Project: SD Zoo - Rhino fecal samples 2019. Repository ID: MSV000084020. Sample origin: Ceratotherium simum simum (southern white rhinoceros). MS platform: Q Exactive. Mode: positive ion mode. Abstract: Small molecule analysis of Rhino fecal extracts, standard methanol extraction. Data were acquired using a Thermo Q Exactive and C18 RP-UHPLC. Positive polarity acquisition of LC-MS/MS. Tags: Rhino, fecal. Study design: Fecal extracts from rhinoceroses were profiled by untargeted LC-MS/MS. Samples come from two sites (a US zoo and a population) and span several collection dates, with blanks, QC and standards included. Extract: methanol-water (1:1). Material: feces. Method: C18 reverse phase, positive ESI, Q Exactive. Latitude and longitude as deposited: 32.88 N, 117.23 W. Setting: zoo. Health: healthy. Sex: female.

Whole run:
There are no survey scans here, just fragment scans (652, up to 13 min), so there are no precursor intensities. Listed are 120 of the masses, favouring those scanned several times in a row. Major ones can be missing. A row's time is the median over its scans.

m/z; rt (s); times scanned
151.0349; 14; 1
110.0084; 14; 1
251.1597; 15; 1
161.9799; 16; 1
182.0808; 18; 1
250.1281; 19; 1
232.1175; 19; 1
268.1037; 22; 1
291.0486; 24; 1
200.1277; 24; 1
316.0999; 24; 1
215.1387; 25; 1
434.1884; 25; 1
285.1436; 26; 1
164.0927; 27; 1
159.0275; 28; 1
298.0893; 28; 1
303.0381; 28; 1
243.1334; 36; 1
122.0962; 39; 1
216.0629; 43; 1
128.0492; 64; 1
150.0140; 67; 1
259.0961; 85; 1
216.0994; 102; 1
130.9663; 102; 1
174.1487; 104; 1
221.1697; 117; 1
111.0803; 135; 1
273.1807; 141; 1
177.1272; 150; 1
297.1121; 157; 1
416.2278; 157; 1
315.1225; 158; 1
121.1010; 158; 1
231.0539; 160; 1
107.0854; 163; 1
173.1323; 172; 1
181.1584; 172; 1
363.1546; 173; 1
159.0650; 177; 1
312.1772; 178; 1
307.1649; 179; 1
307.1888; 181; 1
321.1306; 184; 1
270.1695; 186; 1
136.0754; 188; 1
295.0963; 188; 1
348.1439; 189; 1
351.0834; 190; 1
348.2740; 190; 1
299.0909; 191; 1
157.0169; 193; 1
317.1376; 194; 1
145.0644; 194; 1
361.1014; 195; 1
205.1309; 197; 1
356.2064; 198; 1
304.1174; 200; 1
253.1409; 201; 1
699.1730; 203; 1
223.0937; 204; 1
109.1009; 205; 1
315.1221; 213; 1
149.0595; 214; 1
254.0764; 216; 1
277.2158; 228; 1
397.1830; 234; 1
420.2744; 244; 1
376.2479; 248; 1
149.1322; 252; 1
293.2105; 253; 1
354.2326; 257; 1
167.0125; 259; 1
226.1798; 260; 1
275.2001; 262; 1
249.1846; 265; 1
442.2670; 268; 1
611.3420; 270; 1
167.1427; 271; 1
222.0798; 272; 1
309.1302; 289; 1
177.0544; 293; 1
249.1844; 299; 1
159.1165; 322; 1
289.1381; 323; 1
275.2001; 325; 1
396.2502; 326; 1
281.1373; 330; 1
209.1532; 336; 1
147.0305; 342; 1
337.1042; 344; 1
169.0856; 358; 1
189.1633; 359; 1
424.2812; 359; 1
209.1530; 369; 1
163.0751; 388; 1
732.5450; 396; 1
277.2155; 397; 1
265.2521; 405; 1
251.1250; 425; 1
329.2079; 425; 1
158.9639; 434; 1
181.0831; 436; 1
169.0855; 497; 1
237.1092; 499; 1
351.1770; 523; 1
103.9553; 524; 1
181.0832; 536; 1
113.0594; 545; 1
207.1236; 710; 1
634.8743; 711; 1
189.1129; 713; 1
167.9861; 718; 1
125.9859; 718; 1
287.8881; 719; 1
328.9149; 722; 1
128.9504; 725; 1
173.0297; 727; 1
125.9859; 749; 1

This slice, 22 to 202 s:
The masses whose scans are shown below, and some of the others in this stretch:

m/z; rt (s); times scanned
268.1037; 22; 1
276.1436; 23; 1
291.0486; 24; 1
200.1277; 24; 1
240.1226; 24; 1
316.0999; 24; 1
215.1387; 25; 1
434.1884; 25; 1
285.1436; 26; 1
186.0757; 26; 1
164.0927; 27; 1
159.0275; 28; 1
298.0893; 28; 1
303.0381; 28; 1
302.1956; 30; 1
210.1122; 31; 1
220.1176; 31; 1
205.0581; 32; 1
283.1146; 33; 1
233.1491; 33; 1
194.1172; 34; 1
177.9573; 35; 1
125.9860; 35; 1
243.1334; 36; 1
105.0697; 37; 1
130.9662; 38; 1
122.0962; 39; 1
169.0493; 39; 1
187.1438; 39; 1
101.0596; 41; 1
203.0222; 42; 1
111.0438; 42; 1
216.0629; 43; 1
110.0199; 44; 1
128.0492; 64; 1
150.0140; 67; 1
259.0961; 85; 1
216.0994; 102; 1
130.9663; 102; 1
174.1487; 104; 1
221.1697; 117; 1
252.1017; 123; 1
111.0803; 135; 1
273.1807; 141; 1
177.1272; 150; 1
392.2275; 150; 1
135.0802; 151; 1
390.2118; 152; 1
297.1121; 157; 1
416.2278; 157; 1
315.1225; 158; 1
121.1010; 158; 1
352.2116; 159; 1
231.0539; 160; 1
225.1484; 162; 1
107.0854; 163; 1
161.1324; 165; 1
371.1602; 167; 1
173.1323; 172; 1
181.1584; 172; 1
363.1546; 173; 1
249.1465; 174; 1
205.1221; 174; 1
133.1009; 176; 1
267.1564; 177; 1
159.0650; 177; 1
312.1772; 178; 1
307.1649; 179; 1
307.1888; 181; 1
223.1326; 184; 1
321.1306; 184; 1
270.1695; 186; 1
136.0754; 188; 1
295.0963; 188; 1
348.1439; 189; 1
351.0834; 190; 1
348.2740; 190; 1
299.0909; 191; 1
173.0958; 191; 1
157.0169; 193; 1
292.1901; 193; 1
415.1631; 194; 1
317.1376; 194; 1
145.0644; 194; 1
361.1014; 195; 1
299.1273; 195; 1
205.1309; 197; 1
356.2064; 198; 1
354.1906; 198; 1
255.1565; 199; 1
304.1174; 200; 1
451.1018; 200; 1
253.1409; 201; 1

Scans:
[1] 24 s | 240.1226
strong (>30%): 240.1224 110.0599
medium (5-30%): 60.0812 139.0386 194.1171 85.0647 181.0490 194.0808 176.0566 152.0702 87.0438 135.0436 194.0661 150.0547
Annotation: Ion C12H18NO4+, likely [M+H]+ of C12H17NO4; structure open. Confidence 0.91.
Fragment ions: 240.1224 C12H18NO4+ (precursor); 194.1171 C11H16NO2+ (CH2O2 lost); 194.0808 C10H12NO3+ (C2H6O lost); 181.0490 C9H9O4+ (C3H9N lost); 152.0702 C8H10NO2+ (C4H8O2 lost); 150.0547 C8H8NO2+ (C4H10O2 lost); 139.0386 C7H7O3+; 135.0436 C8H7O2+; 110.0599 C6H8NO+; 87.0438 C4H7O2+; 85.0647 C5H9O+; 60.0812 C3H10N+
Ranked candidates: 3-(3,4-dihydroxyphenyl)-2-(propylamino)propanoic acid, CCCNC(Cc1ccc(O)c(O)c1)C(=O)O as [M+H]+ 0.09; [1-carboxy-2-(3,4-dihydroxyphenyl)ethyl]-trimethylazanium, C[N+](C)(C)C(Cc1ccc(O)c(O)c1)C(=O)O as [M+H]+ 0.07; 3-(3,4-dihydroxyphenyl)-2-(propan-2-ylamino)propanoic acid, CC(C)NC(Cc1ccc(O)c(O)c1)C(=O)O as [M+H]+ 0.05; not listed 0.79

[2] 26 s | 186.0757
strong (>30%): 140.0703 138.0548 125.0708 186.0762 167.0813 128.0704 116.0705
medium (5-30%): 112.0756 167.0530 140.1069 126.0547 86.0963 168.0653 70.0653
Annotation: The ion is C8H12NO4+. Confidence 1.00.
Fragment ions: 186.0762 C8H12NO4+ (precursor); 168.0653 C8H10NO3+ (H2O lost); 140.0703 C7H10NO2+ (CH2O2 lost); 138.0548 C7H8NO2+ (CH4O2 lost); 128.0704 C6H10NO2+ (C2H2O2 lost); 126.0547 C6H8NO2+ (C2H4O2 lost); 116.0705 C5H10NO2+ (C3H2O2 lost); 112.0756 C6H10NO+ (C2H2O3 lost); 86.0963 C5H12N+ (C3O4 lost); 70.0653 C4H8N+
Ranked candidates: N-acetylglucosamine, CC(=O)NC1C(O)OC(CO)C(O)C1O as [M+H-2H2O]+ 0.12; CC(=O)NC1C2OCC(O2)C(O)C1O as [M+H-H2O]+ 0.06; not listed 0.82

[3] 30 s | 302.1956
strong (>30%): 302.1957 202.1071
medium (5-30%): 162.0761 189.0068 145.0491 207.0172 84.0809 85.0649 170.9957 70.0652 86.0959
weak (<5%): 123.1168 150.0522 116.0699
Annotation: Likely CC1(C)CC(O)CC(C)(C)N1CCOC(=O)CCC(=O)O (C15H27NO5, [M+H]+). Confidence 0.71.
Fragment ions: 302.1957 C15H28NO5+ (precursor); 202.1071 C9H16NO4+; 162.0761 C6H12NO4+; 145.0491 C6H9O4+ (piece *CCOC(=O)CCC(=O)O); 123.1168 C9H15+; 116.0699 C5H10NO2+; 86.0959 C5H12N+; 85.0649 C5H9O+; 84.0809 C5H10N+ tetrahydropyridinium (piperidine type); 70.0652 C4H8N+
Ranked candidates for C15H27NO5 [M+H]+: CC1(C)CC(O)CC(C)(C)N1CCOC(=O)CCC(=O)O 0.71; not listed 0.29

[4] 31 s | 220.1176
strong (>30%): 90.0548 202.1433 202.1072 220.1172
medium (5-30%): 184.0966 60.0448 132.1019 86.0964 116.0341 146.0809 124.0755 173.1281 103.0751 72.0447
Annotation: Likely pantothenic acid, CC(C)(CO)C(O)C(=O)NCCC(=O)O (C9H17NO5, [M+H]+). Confidence 0.83.
Fragment ions: 220.1172 C9H18NO5+ (precursor); 202.1072 C9H16NO4+ (H2O lost); 184.0966 C9H14NO3+ (2 H2O lost); 146.0809 C6H12NO3+ (piece *NC(=O)C(O)C(C)(C)CO); 132.1019 C6H14NO2+ (C3H4O3 lost); 124.0755 C7H10NO+; 116.0341 C4H6NO3+ (piece *C(=O)NCCC(=O)O); 103.0751 C5H11O2+ (piece *C(O)C(C)(C)CO); 90.0548 C3H8NO2+; 86.0964 C5H12N+; 72.0447 C3H6NO+; 60.0448 C2H6NO+
Ranked candidates for C9H17NO5 [M+H]+: pantothenic acid, CC(C)(CO)C(O)C(=O)NCCC(=O)O 0.83; not listed 0.17

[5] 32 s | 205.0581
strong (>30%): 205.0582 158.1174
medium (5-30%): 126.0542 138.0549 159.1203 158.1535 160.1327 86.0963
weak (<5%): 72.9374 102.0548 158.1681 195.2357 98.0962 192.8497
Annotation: The ion is C8H10N2NaO3+. Another ion of the same compound would help confirm this.

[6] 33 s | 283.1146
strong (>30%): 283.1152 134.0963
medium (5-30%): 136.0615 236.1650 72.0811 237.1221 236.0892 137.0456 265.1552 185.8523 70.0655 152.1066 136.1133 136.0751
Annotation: Formula candidates: C10H15N6O4+, score 0.51. Top candidate: [M+H]+ of C10H14N6O4. If C10H15N6O4+: fragment formulas: 137.0456 C5H5N4O+, 136.0615 C5H6N5+, 72.0811 C4H10N+, 70.0655 C4H8N+.

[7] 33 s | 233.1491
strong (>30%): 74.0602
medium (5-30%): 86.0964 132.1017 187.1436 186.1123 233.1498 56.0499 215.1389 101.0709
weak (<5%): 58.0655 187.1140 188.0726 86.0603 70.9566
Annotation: Ion C10H21N2O4+, likely [M+H]+ of C10H20N2O4; structure open. Confidence 0.98. Class: Carboxylic acids and derivatives.
Fragment ions: 233.1498 C10H21N2O4+ (precursor); 215.1389 C10H19N2O3+ (H2O lost); 187.1436 C9H19N2O2+ (CH2O2 lost); 186.1123 C9H16NO3+ (CH5NO lost); 132.1017 C6H14NO2+; 101.0709 C4H9N2O+; 86.0964 C5H12N+; 74.0602 C3H8NO+; 58.0655 C3H8N+; 56.0499 C3H6N+

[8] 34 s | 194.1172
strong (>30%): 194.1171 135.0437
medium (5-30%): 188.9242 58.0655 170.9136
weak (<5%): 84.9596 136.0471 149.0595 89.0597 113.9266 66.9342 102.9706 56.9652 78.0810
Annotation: Tentatively (4-carboxyphenyl)methyl-trimethylazanium, C[N+](C)(C)Cc1ccc(C(=O)O)cc1 (C11H16NO2, [M]+). Confidence 0.67. Class: Benzene and substituted derivatives.
Fragment ions: 194.1171 C11H16NO2+ (precursor); 135.0437 C8H7O2+ (C3H9N lost); 58.0655 C3H8N+
Ranked candidates for C11H16NO2 [M]+: (4-carboxyphenyl)methyl-trimethylazanium, C[N+](C)(C)Cc1ccc(C(=O)O)cc1 0.67; (3-carboxyphenyl)methyl-trimethylazanium, C[N+](C)(C)Cc1cccc(C(=O)O)c1 0.03; not listed 0.30

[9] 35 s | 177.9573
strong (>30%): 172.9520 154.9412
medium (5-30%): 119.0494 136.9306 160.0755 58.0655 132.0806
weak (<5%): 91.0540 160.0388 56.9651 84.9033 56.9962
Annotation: Reads as inorganic or metal-containing ion. Confidence 0.80.

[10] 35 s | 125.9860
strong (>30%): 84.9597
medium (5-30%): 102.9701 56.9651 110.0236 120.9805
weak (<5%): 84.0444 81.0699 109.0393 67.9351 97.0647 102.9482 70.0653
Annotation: Probably not a sample metabolite as such: calcium adduct ion, CaC3H4NO2+. Confidence 0.65.

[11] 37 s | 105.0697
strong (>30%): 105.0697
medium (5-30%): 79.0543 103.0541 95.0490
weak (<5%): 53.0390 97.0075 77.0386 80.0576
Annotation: The ion is C8H9+.

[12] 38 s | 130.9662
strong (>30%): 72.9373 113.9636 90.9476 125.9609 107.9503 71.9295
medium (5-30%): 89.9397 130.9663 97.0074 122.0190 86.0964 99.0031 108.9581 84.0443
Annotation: Reads as inorganic or metal-containing ion. Confidence 0.80.

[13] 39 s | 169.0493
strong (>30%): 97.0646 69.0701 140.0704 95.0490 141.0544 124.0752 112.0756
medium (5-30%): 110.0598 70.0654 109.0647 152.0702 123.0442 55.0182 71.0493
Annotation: Precursor loses CO to 141.0544, CH2O2 to 123.0442, C2H2O3 to 95.0490. By mass alone: 141.0544 C7H9O3+, 123.0442 C7H7O2+, 109.0647 C7H9O+, 97.0646 C6H9O+, 95.0490 C6H7O+, 71.0493 C4H7O+, 69.0701 C5H9+, 55.0182 C3H3O+.

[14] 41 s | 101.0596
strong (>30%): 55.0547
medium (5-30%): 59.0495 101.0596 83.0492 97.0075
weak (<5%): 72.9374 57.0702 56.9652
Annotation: Tentatively 5-valerolactone, O=C1CCCCO1 (C5H8O2, [M+H]+). Confidence 0.64. Class: Lactones.
Fragment ions: 101.0596 C5H9O2+ (precursor); 83.0492 C5H7O+ (H2O lost); 59.0495 C3H7O+ (C2H2O lost); 55.0547 C4H7+ (CH2O2 lost)
Ranked candidates for C5H8O2 [M+H]+: 5-valerolactone, O=C1CCCCO1 0.64; Gamma-Valerolactone, CC1CCC(=O)O1 0.05; not listed 0.31

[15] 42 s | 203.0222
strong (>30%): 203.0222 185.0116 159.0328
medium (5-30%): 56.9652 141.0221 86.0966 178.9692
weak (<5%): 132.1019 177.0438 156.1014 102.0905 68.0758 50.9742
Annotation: Probably not a sample metabolite as such: calcium adduct ion, CaC6H11O5+. Confidence 0.80.

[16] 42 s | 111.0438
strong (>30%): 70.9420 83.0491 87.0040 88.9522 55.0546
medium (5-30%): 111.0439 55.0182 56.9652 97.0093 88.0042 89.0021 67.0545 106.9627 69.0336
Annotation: Tentative composition C6H7O2+. This scan alone may not settle the call.

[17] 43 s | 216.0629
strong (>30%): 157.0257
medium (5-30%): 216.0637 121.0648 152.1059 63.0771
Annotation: Tentative composition C10H11NNaO3+. Another ion of the same compound would help confirm this. Confidence 0.51.
Fragment ions: 216.0637 C10H11NNaO3+ (precursor); 157.0257 C8H6NaO2+ (C2H5NO lost); 121.0648 C8H9O+ (C2H2NNaO2 lost)

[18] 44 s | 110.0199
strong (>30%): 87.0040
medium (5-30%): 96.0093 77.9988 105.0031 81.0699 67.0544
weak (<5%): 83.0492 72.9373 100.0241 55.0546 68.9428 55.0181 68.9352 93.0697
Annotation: Reads as inorganic or metal-containing ion. This scan alone may not settle the call. Confidence 0.89.

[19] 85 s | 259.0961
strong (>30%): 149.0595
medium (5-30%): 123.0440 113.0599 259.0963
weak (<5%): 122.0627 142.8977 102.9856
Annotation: Ion C15H15O4+, likely [M+H]+ of C15H14O4; structure open. Confidence 0.90.
Fragment ions: 259.0963 C15H15O4+ (precursor); 149.0595 C9H9O2+; 123.0440 C7H7O2+; 113.0599 C6H9O2+
Ranked candidates for C15H14O4 [M+H]+: Demethylvestitol, Oc1ccc(C2COc3cc(O)ccc3C2)c(O)c1 0.26; 3-(7-hydroxy-3,4-dihydro-2H-chromen-2-yl)benzene-1,2-diol, Oc1ccc2c(c1)OC(c1cccc(O)c1O)CC2 0.07; 4-(6-hydroxy-3,4-dihydro-2H-chromen-2-yl)benzene-1,2-diol, Oc1ccc2c(c1)CCC(c1ccc(O)c(O)c1)O2 0.06; 3'-Hydroxyequol, Oc1ccc2c(c1)OCC(c1ccc(O)c(O)c1)C2 0.05; not listed 0.56

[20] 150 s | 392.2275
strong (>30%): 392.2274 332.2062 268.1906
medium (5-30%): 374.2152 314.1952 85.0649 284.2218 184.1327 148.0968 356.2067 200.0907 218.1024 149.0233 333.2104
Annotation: Ion C18H34NO8+, likely [M+H]+ of C18H33NO8; structure open. Confidence 0.92.
Fragment ions: 392.2274 C18H34NO8+ (precursor); 356.2067 C18H30NO6+ (2 H2O lost); 332.2062 C16H30NO6+ (C2H4O2 lost); 314.1952 C16H28NO5+ (C2H6O3 lost); 284.2218 C16H30NO3+; 268.1906 C15H26NO3+; 218.1024 C9H16NO5+; 200.0907 C9H14NO4+; 184.1327 C10H18NO2+; 149.0233 C8H5O3+; 148.0968 C6H14NO3+; 85.0649 C5H9O+

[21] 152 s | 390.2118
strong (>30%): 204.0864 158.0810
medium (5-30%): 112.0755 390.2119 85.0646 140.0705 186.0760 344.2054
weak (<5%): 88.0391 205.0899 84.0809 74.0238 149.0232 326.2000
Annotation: The ion is C18H32NO8+. Confidence 0.99. Class: Carboxylic acids and derivatives.
Fragment ions: 390.2119 C18H32NO8+ (precursor); 344.2054 C17H30NO6+ (CH2O2 lost); 204.0864 C8H14NO5+; 186.0760 C8H12NO4+; 158.0810 C7H12NO3+; 140.0705 C7H10NO2+; 112.0755 C6H10NO+; 88.0391 C3H6NO2+; 85.0646 C5H9O+

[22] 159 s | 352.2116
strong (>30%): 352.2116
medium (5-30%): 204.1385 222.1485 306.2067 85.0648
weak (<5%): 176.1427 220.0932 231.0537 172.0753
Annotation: Ion C19H30NO5+, likely [M+H]+ of C19H29NO5; structure open. Confidence 0.71.
Fragment ions: 352.2116 C19H30NO5+ (precursor); 306.2067 C18H28NO3+ (CH2O2 lost); 222.1485 C13H20NO2+; 204.1385 C13H18NO+; 176.1427 C12H18N+; 172.0753 C11H10NO+; 85.0648 C5H9O+

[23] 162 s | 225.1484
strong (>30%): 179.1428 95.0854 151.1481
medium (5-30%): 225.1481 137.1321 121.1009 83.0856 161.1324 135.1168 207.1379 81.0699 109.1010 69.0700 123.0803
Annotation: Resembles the [M+H-2H2O]+ spectrum of bempedoic acid (CC(C)(CCCCCC(O)CCCCCC(C)(C)C(=O)O)C(=O)O, m/z 309.2424); the precursor differs by -C6H12. Ion formula C13H21O3+. The scaffold is a hypothesis.
Fragment ions: 225.1481 C13H21O3+ (precursor); 207.1379 C13H19O2+ (H2O lost); 179.1428 C12H19O+ (CH2O2 lost); 161.1324 C12H17+ (CH2O2 + H2O lost); 151.1481 C11H19+ (C2H2O3 lost); 137.1321 C10H17+ (C3H4O3 lost); 135.1168 C10H15+ (C3H6O3 lost); 121.1009 C9H13+; 109.1010 C8H13+; 95.0854 C7H11+; 83.0856 C6H11+; 81.0699 C6H9+; 69.0700 C5H9+

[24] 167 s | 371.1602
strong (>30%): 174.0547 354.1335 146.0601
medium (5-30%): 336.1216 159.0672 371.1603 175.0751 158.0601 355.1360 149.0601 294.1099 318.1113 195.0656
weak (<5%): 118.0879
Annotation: The ion is C20H23N2O5+. Confidence 0.90.
Fragment ions: 371.1603 C20H23N2O5+ (precursor); 354.1335 C20H20NO5+ (NH3 lost); 318.1113 C20H16NO3+ (2 H2O + NH3 lost); 195.0656 C10H11O4+; 175.0751 C11H11O2+; 174.0547 C10H8NO2+; 159.0672 C10H9NO+•; 158.0601 C10H8NO+; 149.0601 C9H9O2+; 146.0601 C9H8NO+

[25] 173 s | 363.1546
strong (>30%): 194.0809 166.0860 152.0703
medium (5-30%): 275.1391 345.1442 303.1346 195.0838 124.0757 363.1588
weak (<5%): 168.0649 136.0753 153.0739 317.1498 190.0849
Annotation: Tentative composition C18H23N2O6+. Confidence 0.50.
Fragment ions: 363.1588 C18H23N2O6+ (precursor); 345.1442 C18H21N2O5+ (H2O lost); 275.1391 C15H19N2O3+ (C3H4O3 lost); 194.0809 C10H12NO3+; 168.0649 C8H10NO3+; 166.0860 C9H12NO2+; 152.0703 C8H10NO2+; 124.0757 C7H10NO+

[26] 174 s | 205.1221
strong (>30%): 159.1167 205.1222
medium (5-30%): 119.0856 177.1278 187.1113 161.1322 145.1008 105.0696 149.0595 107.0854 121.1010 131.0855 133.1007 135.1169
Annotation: The ion is C13H17O2+. Confidence 1.00.
Fragment ions: 205.1222 C13H17O2+ (precursor); 187.1113 C13H15O+ (H2O lost); 177.1278 C12H17O+ (CO lost); 161.1322 C12H17+ (CO2 lost); 159.1167 C12H15+ (CH2O2 lost); 149.0595 C9H9O2+ (C4H8 lost); 145.1008 C11H13+ (C2H4O2 lost); 135.1169 C10H15+ (C3H2O2 lost); 133.1007 C10H13+ (C3H4O2 lost); 131.0855 C10H11+ (C3H6O2 lost); 121.1010 C9H13+ (C4H4O2 lost); 119.0856 C9H11+ (C4H6O2 lost); 107.0854 C8H11+ (C5H6O2 lost); 105.0696 C8H9+

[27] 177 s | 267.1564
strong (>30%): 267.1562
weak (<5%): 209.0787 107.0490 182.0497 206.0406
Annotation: Ion C13H24NaO4+, likely [M+Na]+ of C13H24O4; structure open. Another ion of the same compound would help confirm this. Confidence 0.91.
Fragment ions: 267.1562 C13H24NaO4+ (precursor); 209.0787 C9H14NaO4+ (C4H10 lost); 107.0490 C7H7O+

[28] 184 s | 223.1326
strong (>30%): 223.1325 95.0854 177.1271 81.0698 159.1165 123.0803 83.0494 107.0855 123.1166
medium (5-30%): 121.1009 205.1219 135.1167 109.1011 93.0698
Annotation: Ion C13H19O3+, likely [M+H]+ of C13H18O3; structure open. Confidence 0.73.
Fragment ions: 223.1325 C13H19O3+ (precursor); 205.1219 C13H17O2+ (H2O lost); 177.1271 C12H17O+ (CH2O2 lost); 159.1165 C12H15+ (CH2O2 + H2O lost); 135.1167 C10H15+ (C3H4O3 lost); 123.1166 C9H15+; 123.0803 C8H11O+; 121.1009 C9H13+; 109.1011 C8H13+; 107.0855 C8H11+; 95.0854 C7H11+; 93.0698 C7H9+; 83.0494 C5H7O+; 81.0698 C6H9+

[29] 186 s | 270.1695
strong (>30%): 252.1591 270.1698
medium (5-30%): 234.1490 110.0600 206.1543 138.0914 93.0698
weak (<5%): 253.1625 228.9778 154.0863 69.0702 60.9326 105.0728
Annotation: Ion C14H24NO4+, likely [M+H]+ of C14H23NO4; structure open. Confidence 0.86.
Fragment ions: 270.1698 C14H24NO4+ (precursor); 252.1591 C14H22NO3+ (H2O lost); 234.1490 C14H20NO2+ (2 H2O lost); 206.1543 C13H20NO+ (CH2O2 + H2O lost); 154.0863 C8H12NO2+; 138.0914 C8H12NO+; 110.0600 C6H8NO+; 93.0698 C7H9+; 69.0702 C5H9+
Ranked candidates for C14H23NO4 [M+H]+: O=C(O)CCCCCCCC(=O)C=CC=NCCO 0.28; CCCCCCCC(=O)C1=C(O)C(CCO)NC1=O 0.05; not listed 0.67

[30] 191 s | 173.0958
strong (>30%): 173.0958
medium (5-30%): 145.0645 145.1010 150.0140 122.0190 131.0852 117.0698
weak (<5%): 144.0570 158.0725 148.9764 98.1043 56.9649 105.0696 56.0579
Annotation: The ion is C12H13O+. Confidence 0.98.
Fragment ions: 173.0958 C12H13O+ (precursor); 158.0725 C11H10O+•; 145.1010 C11H13+ (CO lost); 145.0645 C10H9O+ (C2H4 lost); 144.0570 C10H8O+•; 131.0852 C10H11+ (C2H2O lost); 117.0698 C9H9+ (C3H4O lost); 105.0696 C8H9+ (C4H4O lost)

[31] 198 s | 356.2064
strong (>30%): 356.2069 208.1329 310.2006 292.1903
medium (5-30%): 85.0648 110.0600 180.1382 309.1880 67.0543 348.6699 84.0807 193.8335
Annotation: The ion is C18H30NO6+. Confidence 0.99.
Fragment ions: 356.2069 C18H30NO6+ (precursor); 310.2006 C17H28NO4+ (CH2O2 lost); 292.1903 C17H26NO3+ (CH2O2 + H2O lost); 208.1329 C12H18NO2+; 180.1382 C11H18NO+; 110.0600 C6H8NO+; 85.0648 C5H9O+; 84.0807 C5H10N+; 67.0543 C5H7+

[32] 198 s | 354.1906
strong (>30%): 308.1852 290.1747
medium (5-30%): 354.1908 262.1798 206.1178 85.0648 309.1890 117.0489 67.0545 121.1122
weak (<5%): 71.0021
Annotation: Ion C18H28NO6+, likely [M+H]+ of C18H27NO6; structure open. Confidence 0.93.
Fragment ions: 354.1908 C18H28NO6+ (precursor); 308.1852 C17H26NO4+ (CH2O2 lost); 290.1747 C17H24NO3+ (CH2O2 + H2O lost); 262.1798 C16H24NO2+ (C2H4O4 lost); 206.1178 C12H16NO2+; 85.0648 C5H9O+; 67.0545 C5H7+
Ranked candidates for C18H27NO6 [M+H]+: CCCCCCC1=C(CC(=O)O)C(=O)N(C(C(=O)O)C(C)CC)C1=O 0.26; not listed 0.74

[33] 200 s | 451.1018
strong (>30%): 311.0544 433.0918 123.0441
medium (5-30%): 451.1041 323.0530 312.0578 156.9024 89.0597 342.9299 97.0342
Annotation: Ion C24H19O9+, likely [M+H]+ of C24H18O9; structure open. Confidence 0.97.
Fragment ions: 451.1041 C24H19O9+ (precursor); 433.0918 C24H17O8+ (H2O lost); 311.0544 C17H11O6+; 123.0441 C7H7O2+; 89.0597 C4H9O2+

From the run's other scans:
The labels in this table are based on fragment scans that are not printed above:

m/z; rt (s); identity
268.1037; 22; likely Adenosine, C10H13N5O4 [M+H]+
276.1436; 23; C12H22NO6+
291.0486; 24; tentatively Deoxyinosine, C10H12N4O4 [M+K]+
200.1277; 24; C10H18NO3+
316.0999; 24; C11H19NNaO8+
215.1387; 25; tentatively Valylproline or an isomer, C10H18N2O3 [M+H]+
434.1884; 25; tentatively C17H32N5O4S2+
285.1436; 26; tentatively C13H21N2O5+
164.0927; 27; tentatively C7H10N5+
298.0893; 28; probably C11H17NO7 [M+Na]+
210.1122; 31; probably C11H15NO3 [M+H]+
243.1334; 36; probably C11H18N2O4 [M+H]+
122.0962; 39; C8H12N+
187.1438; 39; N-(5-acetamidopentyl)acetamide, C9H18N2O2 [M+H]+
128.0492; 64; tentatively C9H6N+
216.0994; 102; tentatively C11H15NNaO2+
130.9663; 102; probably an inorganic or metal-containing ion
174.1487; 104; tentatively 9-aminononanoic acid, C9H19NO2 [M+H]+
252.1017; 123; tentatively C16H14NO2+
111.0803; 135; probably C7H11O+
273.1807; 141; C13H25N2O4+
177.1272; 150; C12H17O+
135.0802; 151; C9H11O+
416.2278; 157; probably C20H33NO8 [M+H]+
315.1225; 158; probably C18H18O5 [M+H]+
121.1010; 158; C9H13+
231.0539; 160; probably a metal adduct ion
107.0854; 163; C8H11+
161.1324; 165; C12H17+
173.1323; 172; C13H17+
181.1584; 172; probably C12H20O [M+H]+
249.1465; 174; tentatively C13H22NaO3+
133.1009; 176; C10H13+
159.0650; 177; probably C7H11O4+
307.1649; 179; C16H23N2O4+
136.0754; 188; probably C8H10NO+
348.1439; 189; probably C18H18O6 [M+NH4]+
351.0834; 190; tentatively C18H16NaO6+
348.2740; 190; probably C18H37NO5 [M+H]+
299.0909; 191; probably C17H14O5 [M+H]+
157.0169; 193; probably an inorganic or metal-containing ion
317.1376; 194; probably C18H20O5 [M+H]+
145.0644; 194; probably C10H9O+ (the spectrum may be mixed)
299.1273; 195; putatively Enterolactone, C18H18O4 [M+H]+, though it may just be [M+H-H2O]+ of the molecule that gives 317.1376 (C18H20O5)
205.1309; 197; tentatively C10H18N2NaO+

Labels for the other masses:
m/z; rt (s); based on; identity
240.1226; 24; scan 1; probably C12H17NO4 [M+H]+
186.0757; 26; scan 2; C8H12NO4+
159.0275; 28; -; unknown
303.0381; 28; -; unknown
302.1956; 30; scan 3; likely CC1(C)CC(O)CC(C)(C)N1CCOC(=O)CCC(=O)O, C15H27NO5 [M+H]+, usually a lab contaminant
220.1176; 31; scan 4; likely pantothenic acid, C9H17NO5 [M+H]+
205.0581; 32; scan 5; probably C8H10N2NaO3+
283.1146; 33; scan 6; unknown
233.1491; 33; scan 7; probably C10H20N2O4 [M+H]+
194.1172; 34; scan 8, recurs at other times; tentatively (4-carboxyphenyl)methyl-trimethylazanium, C11H16NO2 [M]+, usually a lab contaminant (perhaps background, or a peak's tail)
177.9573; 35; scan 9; probably an inorganic or metal-containing ion
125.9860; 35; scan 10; probably a calcium adduct ion
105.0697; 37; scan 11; probably C8H9+
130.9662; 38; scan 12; probably an inorganic or metal-containing ion
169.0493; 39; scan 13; unknown
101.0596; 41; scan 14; tentatively 5-valerolactone, C5H8O2 [M+H]+
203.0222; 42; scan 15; probably a calcium adduct ion
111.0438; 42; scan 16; tentatively C6H7O2+
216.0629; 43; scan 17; tentatively C10H11NNaO3+
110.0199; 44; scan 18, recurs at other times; probably an inorganic or metal-containing ion (perhaps background, or a peak's tail)
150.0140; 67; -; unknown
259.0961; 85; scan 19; probably C15H14O4 [M+H]+
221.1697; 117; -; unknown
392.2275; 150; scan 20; probably C18H33NO8 [M+H]+
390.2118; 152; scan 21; C18H32NO8+
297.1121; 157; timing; probably [M+H-H2O]+ of the molecule that gives 315.1225 (C18H18O5)
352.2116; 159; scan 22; probably C19H29NO5 [M+H]+
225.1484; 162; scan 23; C13H21O3+
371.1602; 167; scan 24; C20H23N2O5+
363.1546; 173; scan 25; tentatively C18H23N2O6+
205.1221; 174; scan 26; C13H17O2+
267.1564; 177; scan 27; probably C13H24O4 [M+Na]+
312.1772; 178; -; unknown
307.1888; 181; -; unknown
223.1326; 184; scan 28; probably C13H18O3 [M+H]+
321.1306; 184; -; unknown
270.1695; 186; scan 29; probably C14H23NO4 [M+H]+
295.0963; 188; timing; probably [M+H-2H2O]+ of the molecule that gives 348.1439 (C18H18O6)
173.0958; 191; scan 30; C12H13O+
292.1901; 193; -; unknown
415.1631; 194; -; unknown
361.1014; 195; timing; probably [M+2Na-H]+ of the molecule that gives 317.1376 (C18H20O5)
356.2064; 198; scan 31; C18H30NO6+
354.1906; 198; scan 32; probably C18H27NO6 [M+H]+
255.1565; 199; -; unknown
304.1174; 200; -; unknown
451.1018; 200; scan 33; probably C24H18O9 [M+H]+
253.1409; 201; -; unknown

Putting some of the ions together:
- At 158 s, 2 masses probably come from one molecule, C18H18O5: 315.1225 [M+H]+ and 297.1121 [M+H-H2O]+.
- At 189 s, 2 masses probably come from one molecule, C18H18O6: 348.1439 [M+NH4]+ and 295.0963 [M+H-2H2O]+.
- At 194 s, 2 masses probably come from one molecule, C18H20O5: 317.1376 [M+H]+ and 361.1014 [M+2Na-H]+.